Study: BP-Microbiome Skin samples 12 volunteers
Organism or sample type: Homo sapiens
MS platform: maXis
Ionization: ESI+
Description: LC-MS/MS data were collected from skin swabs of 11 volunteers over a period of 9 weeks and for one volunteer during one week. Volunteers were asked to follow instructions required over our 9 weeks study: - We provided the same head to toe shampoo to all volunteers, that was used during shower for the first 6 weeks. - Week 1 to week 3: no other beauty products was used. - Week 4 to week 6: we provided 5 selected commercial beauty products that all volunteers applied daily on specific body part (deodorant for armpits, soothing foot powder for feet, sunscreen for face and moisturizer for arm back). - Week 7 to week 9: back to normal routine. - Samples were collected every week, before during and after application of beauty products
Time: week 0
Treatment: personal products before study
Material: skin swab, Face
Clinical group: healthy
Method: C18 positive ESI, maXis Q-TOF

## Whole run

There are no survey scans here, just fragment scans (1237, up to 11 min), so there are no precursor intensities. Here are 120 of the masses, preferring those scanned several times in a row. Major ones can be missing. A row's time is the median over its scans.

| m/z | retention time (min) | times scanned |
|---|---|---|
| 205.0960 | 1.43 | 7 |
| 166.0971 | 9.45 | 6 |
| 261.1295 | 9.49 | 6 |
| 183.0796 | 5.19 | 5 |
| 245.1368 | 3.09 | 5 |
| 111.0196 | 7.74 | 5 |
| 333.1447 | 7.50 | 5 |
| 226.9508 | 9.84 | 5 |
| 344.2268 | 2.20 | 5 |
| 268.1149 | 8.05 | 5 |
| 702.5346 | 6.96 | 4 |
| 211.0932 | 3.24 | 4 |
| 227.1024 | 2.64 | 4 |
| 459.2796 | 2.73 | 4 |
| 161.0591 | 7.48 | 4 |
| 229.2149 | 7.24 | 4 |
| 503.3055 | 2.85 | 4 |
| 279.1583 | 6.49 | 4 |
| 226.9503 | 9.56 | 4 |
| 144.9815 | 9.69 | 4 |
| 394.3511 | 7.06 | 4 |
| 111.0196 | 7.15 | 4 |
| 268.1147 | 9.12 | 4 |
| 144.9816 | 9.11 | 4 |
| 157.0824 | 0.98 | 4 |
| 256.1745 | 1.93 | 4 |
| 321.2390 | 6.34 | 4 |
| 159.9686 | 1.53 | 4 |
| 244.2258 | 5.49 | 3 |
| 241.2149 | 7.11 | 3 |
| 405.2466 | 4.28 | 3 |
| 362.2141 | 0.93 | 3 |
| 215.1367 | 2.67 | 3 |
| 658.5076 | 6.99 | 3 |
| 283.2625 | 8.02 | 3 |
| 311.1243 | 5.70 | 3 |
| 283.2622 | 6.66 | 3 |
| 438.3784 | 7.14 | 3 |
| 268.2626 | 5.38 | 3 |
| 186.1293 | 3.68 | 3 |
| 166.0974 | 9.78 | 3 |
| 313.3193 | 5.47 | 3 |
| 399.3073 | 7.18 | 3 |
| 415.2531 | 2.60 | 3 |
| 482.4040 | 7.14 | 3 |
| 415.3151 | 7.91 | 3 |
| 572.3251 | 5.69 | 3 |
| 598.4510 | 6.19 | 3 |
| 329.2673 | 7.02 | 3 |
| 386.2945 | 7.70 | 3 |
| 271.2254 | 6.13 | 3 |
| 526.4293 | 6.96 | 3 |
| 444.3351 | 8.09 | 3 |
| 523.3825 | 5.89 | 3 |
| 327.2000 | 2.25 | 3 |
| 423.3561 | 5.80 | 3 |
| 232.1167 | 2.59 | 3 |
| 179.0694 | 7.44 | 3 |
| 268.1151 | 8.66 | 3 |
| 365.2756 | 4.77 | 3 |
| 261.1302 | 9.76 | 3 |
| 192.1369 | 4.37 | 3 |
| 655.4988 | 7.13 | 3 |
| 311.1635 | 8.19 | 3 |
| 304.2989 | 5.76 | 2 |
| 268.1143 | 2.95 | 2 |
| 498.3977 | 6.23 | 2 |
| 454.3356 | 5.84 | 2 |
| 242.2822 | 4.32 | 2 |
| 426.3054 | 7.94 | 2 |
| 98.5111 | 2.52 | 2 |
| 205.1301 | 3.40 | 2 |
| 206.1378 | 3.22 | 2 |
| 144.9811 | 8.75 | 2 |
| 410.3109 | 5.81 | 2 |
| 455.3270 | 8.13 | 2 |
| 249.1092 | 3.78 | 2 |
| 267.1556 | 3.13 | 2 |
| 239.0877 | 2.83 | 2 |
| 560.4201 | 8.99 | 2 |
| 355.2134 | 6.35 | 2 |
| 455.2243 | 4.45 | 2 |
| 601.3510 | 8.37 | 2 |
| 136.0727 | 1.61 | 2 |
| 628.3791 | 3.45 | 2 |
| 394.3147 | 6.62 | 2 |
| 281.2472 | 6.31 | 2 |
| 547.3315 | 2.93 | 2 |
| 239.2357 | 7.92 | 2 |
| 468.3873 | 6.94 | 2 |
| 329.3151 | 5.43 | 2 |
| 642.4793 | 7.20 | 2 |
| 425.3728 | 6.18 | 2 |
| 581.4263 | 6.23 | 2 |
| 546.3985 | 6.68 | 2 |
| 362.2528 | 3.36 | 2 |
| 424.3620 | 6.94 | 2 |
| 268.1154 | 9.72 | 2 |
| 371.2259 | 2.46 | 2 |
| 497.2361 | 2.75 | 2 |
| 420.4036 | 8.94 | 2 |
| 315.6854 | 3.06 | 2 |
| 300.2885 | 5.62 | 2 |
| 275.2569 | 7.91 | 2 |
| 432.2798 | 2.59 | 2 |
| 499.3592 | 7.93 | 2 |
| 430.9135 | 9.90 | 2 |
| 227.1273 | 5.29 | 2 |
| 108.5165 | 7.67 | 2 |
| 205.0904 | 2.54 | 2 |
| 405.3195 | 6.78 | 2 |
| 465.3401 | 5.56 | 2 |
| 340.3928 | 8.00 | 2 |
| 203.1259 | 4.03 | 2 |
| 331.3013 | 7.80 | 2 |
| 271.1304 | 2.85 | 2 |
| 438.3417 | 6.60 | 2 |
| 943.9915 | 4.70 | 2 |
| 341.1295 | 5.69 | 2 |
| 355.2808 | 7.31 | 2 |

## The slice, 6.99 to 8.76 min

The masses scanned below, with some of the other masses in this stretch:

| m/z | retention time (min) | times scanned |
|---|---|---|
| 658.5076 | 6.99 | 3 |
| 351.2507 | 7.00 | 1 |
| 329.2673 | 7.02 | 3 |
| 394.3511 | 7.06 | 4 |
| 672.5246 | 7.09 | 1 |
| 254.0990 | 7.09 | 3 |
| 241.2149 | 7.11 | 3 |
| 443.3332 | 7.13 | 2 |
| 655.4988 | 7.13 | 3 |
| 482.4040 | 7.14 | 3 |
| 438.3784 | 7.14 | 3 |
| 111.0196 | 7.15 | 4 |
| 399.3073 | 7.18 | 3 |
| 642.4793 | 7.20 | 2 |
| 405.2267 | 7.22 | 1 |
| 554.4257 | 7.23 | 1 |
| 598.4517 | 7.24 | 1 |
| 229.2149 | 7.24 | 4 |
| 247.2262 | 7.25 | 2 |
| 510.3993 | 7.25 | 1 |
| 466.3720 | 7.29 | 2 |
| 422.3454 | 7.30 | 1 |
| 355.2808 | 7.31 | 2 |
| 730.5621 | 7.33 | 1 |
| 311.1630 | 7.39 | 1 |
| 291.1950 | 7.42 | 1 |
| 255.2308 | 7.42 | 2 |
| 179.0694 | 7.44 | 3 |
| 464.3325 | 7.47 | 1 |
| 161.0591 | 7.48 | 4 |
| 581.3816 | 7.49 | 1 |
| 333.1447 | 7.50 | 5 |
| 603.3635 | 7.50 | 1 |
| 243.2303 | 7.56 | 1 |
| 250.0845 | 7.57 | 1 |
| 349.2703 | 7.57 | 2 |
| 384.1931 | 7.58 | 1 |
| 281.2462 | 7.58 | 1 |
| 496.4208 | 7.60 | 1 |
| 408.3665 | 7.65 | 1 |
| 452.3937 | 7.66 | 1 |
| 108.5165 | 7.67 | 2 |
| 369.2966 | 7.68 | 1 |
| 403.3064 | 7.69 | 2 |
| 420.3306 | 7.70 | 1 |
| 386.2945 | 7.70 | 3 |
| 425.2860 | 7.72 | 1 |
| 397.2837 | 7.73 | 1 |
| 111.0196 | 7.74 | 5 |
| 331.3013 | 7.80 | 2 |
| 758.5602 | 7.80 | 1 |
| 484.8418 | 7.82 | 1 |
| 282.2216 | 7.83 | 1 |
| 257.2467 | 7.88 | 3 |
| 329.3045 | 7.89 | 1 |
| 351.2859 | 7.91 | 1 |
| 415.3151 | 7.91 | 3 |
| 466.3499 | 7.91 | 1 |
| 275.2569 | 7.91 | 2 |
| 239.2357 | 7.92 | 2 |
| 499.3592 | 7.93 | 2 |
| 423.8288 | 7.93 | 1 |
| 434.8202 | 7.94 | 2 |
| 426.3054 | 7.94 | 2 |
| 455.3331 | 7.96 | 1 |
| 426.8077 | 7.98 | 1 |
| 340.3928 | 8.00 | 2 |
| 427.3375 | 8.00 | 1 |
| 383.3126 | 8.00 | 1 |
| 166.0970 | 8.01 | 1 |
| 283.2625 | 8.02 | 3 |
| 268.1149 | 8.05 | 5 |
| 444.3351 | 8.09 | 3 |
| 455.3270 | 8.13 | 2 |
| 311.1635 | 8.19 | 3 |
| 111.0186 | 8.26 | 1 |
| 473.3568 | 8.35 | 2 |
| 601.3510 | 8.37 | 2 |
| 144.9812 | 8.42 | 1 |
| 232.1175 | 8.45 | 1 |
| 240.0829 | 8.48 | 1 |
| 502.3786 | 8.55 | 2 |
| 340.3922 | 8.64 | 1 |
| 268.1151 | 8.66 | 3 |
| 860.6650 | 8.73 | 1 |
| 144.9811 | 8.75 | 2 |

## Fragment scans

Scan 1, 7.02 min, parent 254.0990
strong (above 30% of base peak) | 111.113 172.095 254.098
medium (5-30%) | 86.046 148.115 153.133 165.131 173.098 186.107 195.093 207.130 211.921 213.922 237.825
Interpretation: Tentative composition C10H17NNaO5+. This scan alone may not settle the call. Some main peaks are unassigned, so the spectrum may be mixed.

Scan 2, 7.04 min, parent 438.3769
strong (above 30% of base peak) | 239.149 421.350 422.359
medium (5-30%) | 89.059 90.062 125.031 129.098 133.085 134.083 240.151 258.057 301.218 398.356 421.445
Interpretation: Composition C23H52NO6+; not identified further. This scan alone may not settle the call.

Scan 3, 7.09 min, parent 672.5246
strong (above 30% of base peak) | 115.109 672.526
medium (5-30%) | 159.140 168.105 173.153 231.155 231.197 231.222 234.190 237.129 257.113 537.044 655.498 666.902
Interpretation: Tentative composition C34H74NO11+. This ion alone may not settle the call.

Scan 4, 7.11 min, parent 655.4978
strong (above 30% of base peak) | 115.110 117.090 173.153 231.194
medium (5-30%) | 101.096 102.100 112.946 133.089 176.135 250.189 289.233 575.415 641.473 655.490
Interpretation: Tentative composition C34H71O11+. Some main peaks are unassigned, so the spectrum may be mixed.

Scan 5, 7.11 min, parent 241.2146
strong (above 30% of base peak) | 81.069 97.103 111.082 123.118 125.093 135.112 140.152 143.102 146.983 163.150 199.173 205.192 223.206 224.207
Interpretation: Tentative composition C15H29O2+. Some main peaks are unassigned, so the spectrum may be mixed.

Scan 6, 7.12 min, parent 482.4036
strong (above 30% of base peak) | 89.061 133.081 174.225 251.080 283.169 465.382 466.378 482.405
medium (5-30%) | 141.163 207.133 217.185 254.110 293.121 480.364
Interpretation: Composition C25H56NO7+; not identified further. This scan alone may not settle the call. Some main peaks are unassigned, so the spectrum may be mixed.

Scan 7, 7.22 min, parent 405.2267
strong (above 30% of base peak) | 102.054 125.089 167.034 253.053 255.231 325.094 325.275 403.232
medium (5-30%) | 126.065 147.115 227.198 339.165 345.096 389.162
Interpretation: Fragments with one fitting formula: 102.054 C4H8NO2+.

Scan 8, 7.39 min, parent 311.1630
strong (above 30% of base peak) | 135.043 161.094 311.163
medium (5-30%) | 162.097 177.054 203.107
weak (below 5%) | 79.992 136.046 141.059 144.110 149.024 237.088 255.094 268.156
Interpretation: [M+H]+ of C20H22O3: Avobenzone, COc1ccc(C(=O)CC(=O)c2ccc(C(C)(C)C)cc2)cc1. Class: Linear 1,3-diarylpropanoids.
Candidates for C20H22O3 [M+H]+, with the chance of each: Avobenzone, COc1ccc(C(=O)CC(=O)c2ccc(C(C)(C)C)cc2)cc1 0.92; not listed 0.08
Annotated peaks: 135.043 = C8H7O2+ methylenedioxybenzyl or methoxybenzoyl; 149.024 = C8H5O3+; 161.094 = C11H13O+; 177.054 = C10H9O3+; 203.107 = C13H15O2+; 311.163 = C20H23O3+ precursor

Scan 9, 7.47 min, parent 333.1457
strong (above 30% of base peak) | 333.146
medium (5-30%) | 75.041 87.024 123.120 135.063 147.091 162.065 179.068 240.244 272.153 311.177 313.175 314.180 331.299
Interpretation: Composition C20H22NaO3+; not identified further. This ion alone may not settle the call.

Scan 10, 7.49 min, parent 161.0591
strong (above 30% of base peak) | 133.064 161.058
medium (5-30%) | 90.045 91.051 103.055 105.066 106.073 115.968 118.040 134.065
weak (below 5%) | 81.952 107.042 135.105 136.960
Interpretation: C10H9O2+; most likely C10H8O2 as [M+H]+. No structure assigned. This scan alone may not settle the call.
Candidates, with the chance of each: 4-Methoxycinnamic acid, COc1ccc(C=CC(=O)O)cc1 as [M+H-H2O]+ 0.08; 7-methyl-1-benzofuran-5-carbaldehyde, Cc1cc(C=O)cc2ccoc12 as [M+H]+ 0.03; not listed 0.89
Annotated peaks: 103.055 = C8H7+; 133.064 = C9H9O+; 161.058 = C10H9O2+ precursor

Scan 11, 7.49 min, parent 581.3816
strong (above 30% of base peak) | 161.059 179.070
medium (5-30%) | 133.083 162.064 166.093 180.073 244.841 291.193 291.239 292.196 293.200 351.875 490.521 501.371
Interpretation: Likely Octinoxate, CCCCC(CC)COC(=O)C=Cc1ccc(OC)cc1 (C18H26O3, [2M+H]+). This ion alone may not settle the call.
Annotated peaks: 161.059 = C10H9O2+; 179.070 = C10H11O3+; 291.193 = C18H27O3+; 501.371 = C35H49O2+

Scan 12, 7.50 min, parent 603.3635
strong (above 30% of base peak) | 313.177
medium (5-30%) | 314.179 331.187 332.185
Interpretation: Elutes with scan 11, and together they fit one molecule, C18H26O3, as [2M+H]+ there and [2M+Na]+ here. Likely Octinoxate, CCCCC(CC)COC(=O)C=Cc1ccc(OC)cc1 (C18H26O3, [2M+Na]+). Class: Cinnamic acids and derivatives. This ion alone may not settle the call.
Annotated peaks: 331.187 = C18H28NaO4+

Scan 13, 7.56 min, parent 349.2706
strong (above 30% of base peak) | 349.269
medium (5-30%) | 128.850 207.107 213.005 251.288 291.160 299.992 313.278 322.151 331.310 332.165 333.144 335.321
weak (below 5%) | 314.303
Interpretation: Tentative composition C20H38NaO3+. This ion alone may not settle the call.

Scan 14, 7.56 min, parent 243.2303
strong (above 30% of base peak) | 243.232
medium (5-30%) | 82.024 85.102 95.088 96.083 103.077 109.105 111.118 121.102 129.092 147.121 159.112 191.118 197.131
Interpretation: Composition C15H31O2+; not identified further. This scan alone may not settle the call.

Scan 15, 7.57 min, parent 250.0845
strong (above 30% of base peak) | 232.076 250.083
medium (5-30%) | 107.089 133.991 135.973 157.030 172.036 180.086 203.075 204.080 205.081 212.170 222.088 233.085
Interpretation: Ranked ion formulas (unconfirmed): C16H12NO2+, score 0.48. Precursor loses CO to 222.088, CH2O2 to 204.080.

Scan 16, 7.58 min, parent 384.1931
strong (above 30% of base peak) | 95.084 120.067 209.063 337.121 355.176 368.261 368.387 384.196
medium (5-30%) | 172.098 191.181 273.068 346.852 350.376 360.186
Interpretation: Composition C24H27NNaO2+; not identified further. This ion alone may not settle the call. Some main peaks are unassigned, so the spectrum may be mixed.

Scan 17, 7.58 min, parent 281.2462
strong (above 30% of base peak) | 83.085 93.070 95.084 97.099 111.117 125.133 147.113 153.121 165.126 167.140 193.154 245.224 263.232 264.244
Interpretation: Composition C18H33O2+; not identified further. Some main peaks are unassigned, so the spectrum may be mixed.

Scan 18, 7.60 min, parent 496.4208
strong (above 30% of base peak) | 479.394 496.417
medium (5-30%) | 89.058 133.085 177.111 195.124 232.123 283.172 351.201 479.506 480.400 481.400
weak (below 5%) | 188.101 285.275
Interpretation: Tentative composition C26H58NO7+. This scan alone may not settle the call.
Candidates for C26H54O7 [M+NH4]+, with the chance of each: 3,6,9,12,15,18-Hexaoxadotriacontan-1-ol, CCCCCCCCCCCCCCOCCOCCOCCOCCOCCOCCO 0.24; not listed 0.76
Annotated peaks: 195.124 = C8H19O5+; 479.394 = C26H55O7+; 496.417 = C26H58NO7+ precursor

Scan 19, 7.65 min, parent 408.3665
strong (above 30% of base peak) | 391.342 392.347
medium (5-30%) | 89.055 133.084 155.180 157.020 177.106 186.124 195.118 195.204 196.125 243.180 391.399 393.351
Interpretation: C22H50NO5+; most likely C22H46O5 as [M+NH4]+. No structure assigned. This scan alone may not settle the call.
Candidates for C22H46O5 [M+NH4]+, with the chance of each: 2-[2-[2-(2-tetradecoxyethoxy)ethoxy]ethoxy]ethanol, CCCCCCCCCCCCCCOCCOCCOCCOCCO 0.24; not listed 0.76
Annotated peaks: 155.180 = C11H23+; 391.342 = C22H47O5+

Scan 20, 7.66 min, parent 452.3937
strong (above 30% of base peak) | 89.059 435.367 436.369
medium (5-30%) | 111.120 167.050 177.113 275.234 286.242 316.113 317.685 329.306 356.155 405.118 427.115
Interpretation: Composition C24H54NO6+; not identified further. This scan alone may not settle the call. Some main peaks are unassigned, so the spectrum may be mixed.

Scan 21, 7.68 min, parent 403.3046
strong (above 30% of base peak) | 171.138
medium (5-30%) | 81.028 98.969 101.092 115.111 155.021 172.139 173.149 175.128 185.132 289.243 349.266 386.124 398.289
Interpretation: [M+H]+ of C22H42O6; a weak lead is Triethylene glycol bis(2-ethylhexanoate), CCCCC(CC)C(=O)OCCOCCOCCOC(=O)C(CC)CCCC or something close to it. This scan alone may not settle the call.
Candidates for C22H42O6 [M+H]+, with the chance of each: Triethylene glycol bis(2-ethylhexanoate), CCCCC(CC)C(=O)OCCOCCOCCOC(=O)C(CC)CCCC 0.10; not listed 0.90
Annotated peaks: 115.111 = C7H15O+; 171.138 = C10H19O2+; 185.132 = C14H17+

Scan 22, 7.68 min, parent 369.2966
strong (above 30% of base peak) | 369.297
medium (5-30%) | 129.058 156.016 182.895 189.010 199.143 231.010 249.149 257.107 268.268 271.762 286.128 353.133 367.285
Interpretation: Composition C20H42NaO4+; not identified further. This ion alone may not settle the call.

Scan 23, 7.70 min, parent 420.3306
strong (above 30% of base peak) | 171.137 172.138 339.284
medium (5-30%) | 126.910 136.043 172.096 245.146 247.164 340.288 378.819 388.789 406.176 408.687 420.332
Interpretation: Elutes with scan 21, and the two masses fit one molecule, C22H42O6, as [M+H]+ there and [M+NH4]+ here. [M+NH4]+ of C22H42O6; a weak lead is Triethylene glycol bis(2-ethylhexanoate), CCCCC(CC)C(=O)OCCOCCOCCOC(=O)C(CC)CCCC or something close to it. Some main peaks are unassigned, so the spectrum may be mixed.

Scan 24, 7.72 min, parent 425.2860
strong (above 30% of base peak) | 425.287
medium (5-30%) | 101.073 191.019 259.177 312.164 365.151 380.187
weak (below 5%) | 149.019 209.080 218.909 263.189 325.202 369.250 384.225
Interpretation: Comes out with scan 21, and the two masses fit one molecule, C22H42O6, as [M+H]+ there and [M+Na]+ here. That would make the ion C22H42NaO6+.

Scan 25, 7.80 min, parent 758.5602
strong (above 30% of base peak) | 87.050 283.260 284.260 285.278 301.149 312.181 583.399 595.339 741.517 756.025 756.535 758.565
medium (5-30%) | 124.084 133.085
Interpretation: Unassigned.

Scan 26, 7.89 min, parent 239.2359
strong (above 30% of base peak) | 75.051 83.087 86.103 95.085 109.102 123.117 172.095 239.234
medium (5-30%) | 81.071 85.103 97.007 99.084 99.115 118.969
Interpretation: Fragments with one fitting formula: 123.117 C9H15+, 109.102 C8H13+, 99.115 C7H15+, 95.085 C7H11+, 81.071 C6H9+.

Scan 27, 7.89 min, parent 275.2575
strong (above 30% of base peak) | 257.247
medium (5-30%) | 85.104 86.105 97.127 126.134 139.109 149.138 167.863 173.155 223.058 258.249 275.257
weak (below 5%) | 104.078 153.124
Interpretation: Tentative composition C16H35O3+.
Annotated peaks: 173.155 = C10H21O2+; 257.247 = C16H33O2+; 275.257 = C16H35O3+ precursor

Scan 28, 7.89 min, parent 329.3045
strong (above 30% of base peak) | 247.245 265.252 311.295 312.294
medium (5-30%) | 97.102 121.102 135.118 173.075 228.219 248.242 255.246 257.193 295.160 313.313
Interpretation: Composition C20H41O3+; not identified further. Some main peaks are unassigned, so the spectrum may be mixed.

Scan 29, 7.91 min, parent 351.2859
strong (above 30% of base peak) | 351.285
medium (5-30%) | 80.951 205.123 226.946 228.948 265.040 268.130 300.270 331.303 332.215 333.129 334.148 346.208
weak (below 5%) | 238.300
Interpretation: Composition C20H40NaO3+; not identified further. This ion alone may not settle the call.

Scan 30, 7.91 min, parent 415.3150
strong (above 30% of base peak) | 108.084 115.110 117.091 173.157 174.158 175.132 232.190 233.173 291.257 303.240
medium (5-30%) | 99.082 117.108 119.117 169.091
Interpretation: Fragments with one fitting formula: 119.117 C5H15N2O+, 99.082 C6H11O+.

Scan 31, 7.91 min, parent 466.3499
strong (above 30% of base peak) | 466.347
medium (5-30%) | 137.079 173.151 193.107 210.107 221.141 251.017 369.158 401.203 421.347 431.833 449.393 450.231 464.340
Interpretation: Tentative composition C25H49NNaO5+. This ion alone may not settle the call.

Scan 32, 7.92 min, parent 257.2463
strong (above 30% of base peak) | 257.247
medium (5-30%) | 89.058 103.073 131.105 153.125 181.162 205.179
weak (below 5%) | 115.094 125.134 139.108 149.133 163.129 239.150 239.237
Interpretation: Tentative composition C16H33O2+.

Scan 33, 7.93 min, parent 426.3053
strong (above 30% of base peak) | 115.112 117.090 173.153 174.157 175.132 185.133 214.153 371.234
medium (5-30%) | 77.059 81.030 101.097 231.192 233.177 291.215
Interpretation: Tentative composition C20H44NO8+. This scan alone may not settle the call.
Annotated peaks: 77.059 = C3H9O2+; 101.097 = C6H13O+; 115.112 = C7H15O+; 117.090 = C6H13O2+; 173.153 = C10H21O2+; 175.132 = C9H19O3+; 185.133 = C14H17+; 291.215 = C15H31O5+

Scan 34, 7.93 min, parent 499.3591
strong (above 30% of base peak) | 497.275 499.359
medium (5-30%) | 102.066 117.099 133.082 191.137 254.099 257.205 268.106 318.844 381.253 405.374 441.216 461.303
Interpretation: Tentative composition C26H52NaO7+. This ion alone may not settle the call.

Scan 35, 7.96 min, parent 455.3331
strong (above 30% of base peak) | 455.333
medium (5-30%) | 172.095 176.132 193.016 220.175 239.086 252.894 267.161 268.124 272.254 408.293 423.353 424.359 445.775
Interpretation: Tentative composition C24H48NaO6+. This ion alone may not settle the call. Some main peaks are unassigned, so the spectrum may be mixed.

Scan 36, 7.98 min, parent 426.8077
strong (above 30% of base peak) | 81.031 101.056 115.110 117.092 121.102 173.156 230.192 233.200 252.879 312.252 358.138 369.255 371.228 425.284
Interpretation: Tentative composition C9H6Cl6NaO3S+. Some main peaks are unassigned, so the spectrum may be mixed.

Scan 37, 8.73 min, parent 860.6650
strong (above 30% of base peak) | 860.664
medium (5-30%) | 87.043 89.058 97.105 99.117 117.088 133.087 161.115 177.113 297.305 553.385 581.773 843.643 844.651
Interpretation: Fragments with one fitting formula: 99.117 C7H15+, 87.043 C4H7O2+.

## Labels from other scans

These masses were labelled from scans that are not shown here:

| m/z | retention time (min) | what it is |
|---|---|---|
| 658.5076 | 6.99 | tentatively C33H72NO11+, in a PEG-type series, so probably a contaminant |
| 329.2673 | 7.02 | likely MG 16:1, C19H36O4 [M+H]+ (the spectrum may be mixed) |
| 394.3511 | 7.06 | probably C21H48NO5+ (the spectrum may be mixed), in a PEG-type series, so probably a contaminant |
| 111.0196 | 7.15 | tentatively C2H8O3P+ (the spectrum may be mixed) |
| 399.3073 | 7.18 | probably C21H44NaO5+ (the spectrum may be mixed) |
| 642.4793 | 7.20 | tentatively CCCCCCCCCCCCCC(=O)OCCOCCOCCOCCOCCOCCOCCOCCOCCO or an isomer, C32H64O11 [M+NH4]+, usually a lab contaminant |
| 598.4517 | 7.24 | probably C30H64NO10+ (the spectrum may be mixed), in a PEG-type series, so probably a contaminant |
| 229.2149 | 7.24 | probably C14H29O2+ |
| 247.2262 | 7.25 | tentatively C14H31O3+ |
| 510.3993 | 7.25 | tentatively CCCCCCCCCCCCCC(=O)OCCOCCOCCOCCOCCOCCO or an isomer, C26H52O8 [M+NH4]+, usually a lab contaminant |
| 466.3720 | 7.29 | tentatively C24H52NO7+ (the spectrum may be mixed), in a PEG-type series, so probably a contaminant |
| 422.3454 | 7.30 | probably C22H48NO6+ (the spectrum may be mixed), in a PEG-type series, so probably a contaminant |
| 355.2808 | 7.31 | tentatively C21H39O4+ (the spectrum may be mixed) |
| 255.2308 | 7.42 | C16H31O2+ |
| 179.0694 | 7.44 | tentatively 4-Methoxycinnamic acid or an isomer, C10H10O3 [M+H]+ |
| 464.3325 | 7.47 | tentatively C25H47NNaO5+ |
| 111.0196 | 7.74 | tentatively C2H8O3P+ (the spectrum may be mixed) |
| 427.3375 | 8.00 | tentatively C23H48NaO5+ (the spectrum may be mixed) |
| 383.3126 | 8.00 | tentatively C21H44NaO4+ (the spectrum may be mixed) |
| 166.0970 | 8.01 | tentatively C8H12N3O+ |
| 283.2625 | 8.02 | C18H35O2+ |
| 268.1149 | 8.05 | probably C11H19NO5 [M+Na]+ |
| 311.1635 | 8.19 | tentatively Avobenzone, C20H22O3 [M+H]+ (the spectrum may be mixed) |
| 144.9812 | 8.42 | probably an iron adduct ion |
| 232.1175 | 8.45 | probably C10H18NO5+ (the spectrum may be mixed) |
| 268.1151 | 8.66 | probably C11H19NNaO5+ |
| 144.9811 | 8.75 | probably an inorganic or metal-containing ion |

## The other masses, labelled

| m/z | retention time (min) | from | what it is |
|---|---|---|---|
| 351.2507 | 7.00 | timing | probably [M+Na]+ of the molecule that gives 329.2673 (likely MG 16:1) |
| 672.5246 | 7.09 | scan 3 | tentatively C34H74NO11+ |
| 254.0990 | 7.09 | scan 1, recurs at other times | tentatively C10H17NNaO5+ (the spectrum may be mixed) (perhaps background, or a peak's tail) |
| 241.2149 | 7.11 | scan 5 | tentatively C15H29O2+ (the spectrum may be mixed) |
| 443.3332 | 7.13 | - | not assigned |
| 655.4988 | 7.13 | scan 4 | tentatively C34H71O11+ (the spectrum may be mixed) |
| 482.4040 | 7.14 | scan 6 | probably C25H56NO7+ (the spectrum may be mixed), in a PEG-type series, so probably a contaminant |
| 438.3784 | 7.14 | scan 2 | probably C23H52NO6+, in a PEG-type series, so probably a contaminant |
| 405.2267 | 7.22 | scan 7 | not assigned |
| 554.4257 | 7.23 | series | probably an ethoxylated polymer, in a series with steps of C2H4O |
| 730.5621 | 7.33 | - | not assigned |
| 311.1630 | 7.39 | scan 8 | Avobenzone, C20H22O3 [M+H]+ |
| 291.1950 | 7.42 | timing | probably [M+H]+ of the molecule that gives 581.3816 (likely Octinoxate), usually a lab contaminant |
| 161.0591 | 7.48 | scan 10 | probably C10H8O2 [M+H]+ |
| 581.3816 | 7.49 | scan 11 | likely Octinoxate, C18H26O3 [2M+H]+, usually a lab contaminant |
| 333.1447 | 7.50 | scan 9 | probably C20H22NaO3+ |
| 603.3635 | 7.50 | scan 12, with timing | probably [2M+Na]+ of the molecule that gives 581.3816 (likely Octinoxate), usually a lab contaminant |
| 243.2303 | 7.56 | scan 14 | probably C15H31O2+ |
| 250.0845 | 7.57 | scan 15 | not assigned |
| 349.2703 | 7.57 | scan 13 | tentatively C20H38NaO3+ |
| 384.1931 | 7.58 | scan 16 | probably C24H27NNaO2+ (the spectrum may be mixed) |
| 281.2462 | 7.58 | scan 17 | probably C18H33O2+ (the spectrum may be mixed) |
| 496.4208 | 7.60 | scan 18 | tentatively C26H58NO7+ |
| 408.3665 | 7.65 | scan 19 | probably C22H46O5 [M+NH4]+ |
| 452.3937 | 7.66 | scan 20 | probably C24H54NO6+ (the spectrum may be mixed) |
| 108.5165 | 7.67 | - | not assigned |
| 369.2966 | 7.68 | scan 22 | probably C20H42NaO4+ |
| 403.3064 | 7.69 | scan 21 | tentatively Triethylene glycol bis(2-ethylhexanoate) or an isomer, C22H42O6 [M+H]+, usually a lab contaminant |
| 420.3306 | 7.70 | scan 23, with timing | probably [M+NH4]+ of the molecule that gives 403.3064 (tentatively Triethylene glycol bis(2-ethylhexanoate) or an isomer), usually a lab contaminant |
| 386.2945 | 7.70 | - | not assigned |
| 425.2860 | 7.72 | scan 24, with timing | probably [M+Na]+ of the molecule that gives 403.3064 (tentatively Triethylene glycol bis(2-ethylhexanoate) or an isomer), usually a lab contaminant |
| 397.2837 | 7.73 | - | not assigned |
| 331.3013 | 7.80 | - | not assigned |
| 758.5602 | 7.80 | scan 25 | not assigned |
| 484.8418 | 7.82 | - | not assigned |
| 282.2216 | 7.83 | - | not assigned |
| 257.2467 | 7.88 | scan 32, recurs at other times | tentatively C16H33O2+ (perhaps background, or a peak's tail) |
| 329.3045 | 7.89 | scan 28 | probably C20H41O3+ (the spectrum may be mixed) |
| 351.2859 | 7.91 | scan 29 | probably C20H40NaO3+ |
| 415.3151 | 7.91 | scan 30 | not assigned |
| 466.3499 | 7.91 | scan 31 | tentatively C25H49NNaO5+ |
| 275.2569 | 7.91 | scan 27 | tentatively C16H35O3+ |
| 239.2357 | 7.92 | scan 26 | not assigned |
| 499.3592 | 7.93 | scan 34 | tentatively C26H52NaO7+ |
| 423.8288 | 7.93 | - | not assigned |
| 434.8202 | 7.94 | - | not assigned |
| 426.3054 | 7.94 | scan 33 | tentatively C20H44NO8+ |
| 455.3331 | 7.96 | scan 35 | tentatively C24H48NaO6+ (the spectrum may be mixed) |
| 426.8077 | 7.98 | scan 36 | tentatively C9H6Cl6NaO3S+ (the spectrum may be mixed) |
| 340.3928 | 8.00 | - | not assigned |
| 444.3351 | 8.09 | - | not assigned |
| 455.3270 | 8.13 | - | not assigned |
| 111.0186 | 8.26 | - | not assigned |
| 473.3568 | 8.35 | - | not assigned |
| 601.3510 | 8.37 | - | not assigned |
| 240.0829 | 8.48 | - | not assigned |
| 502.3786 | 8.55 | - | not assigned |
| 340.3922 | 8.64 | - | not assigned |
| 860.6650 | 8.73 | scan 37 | not assigned |

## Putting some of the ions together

- At 7.02 min, 2 masses probably come from one molecule, likely MG 16:1 (C19H36O4): 329.2673 [M+H]+ and 351.2507 [M+Na]+.
- At 7.49 min, 3 masses probably come from one molecule, likely Octinoxate (C18H26O3), usually a lab contaminant: 581.3816 [2M+H]+, 291.1950 [M+H]+ and 603.3635 [2M+Na]+.
- At 7.69 min, 3 masses probably come from one molecule, tentatively Triethylene glycol bis(2-ethylhexanoate) or an isomer (C22H42O6), usually a lab contaminant: 403.3064 [M+H]+, 425.2860 [M+Na]+ and 420.3306 [M+NH4]+.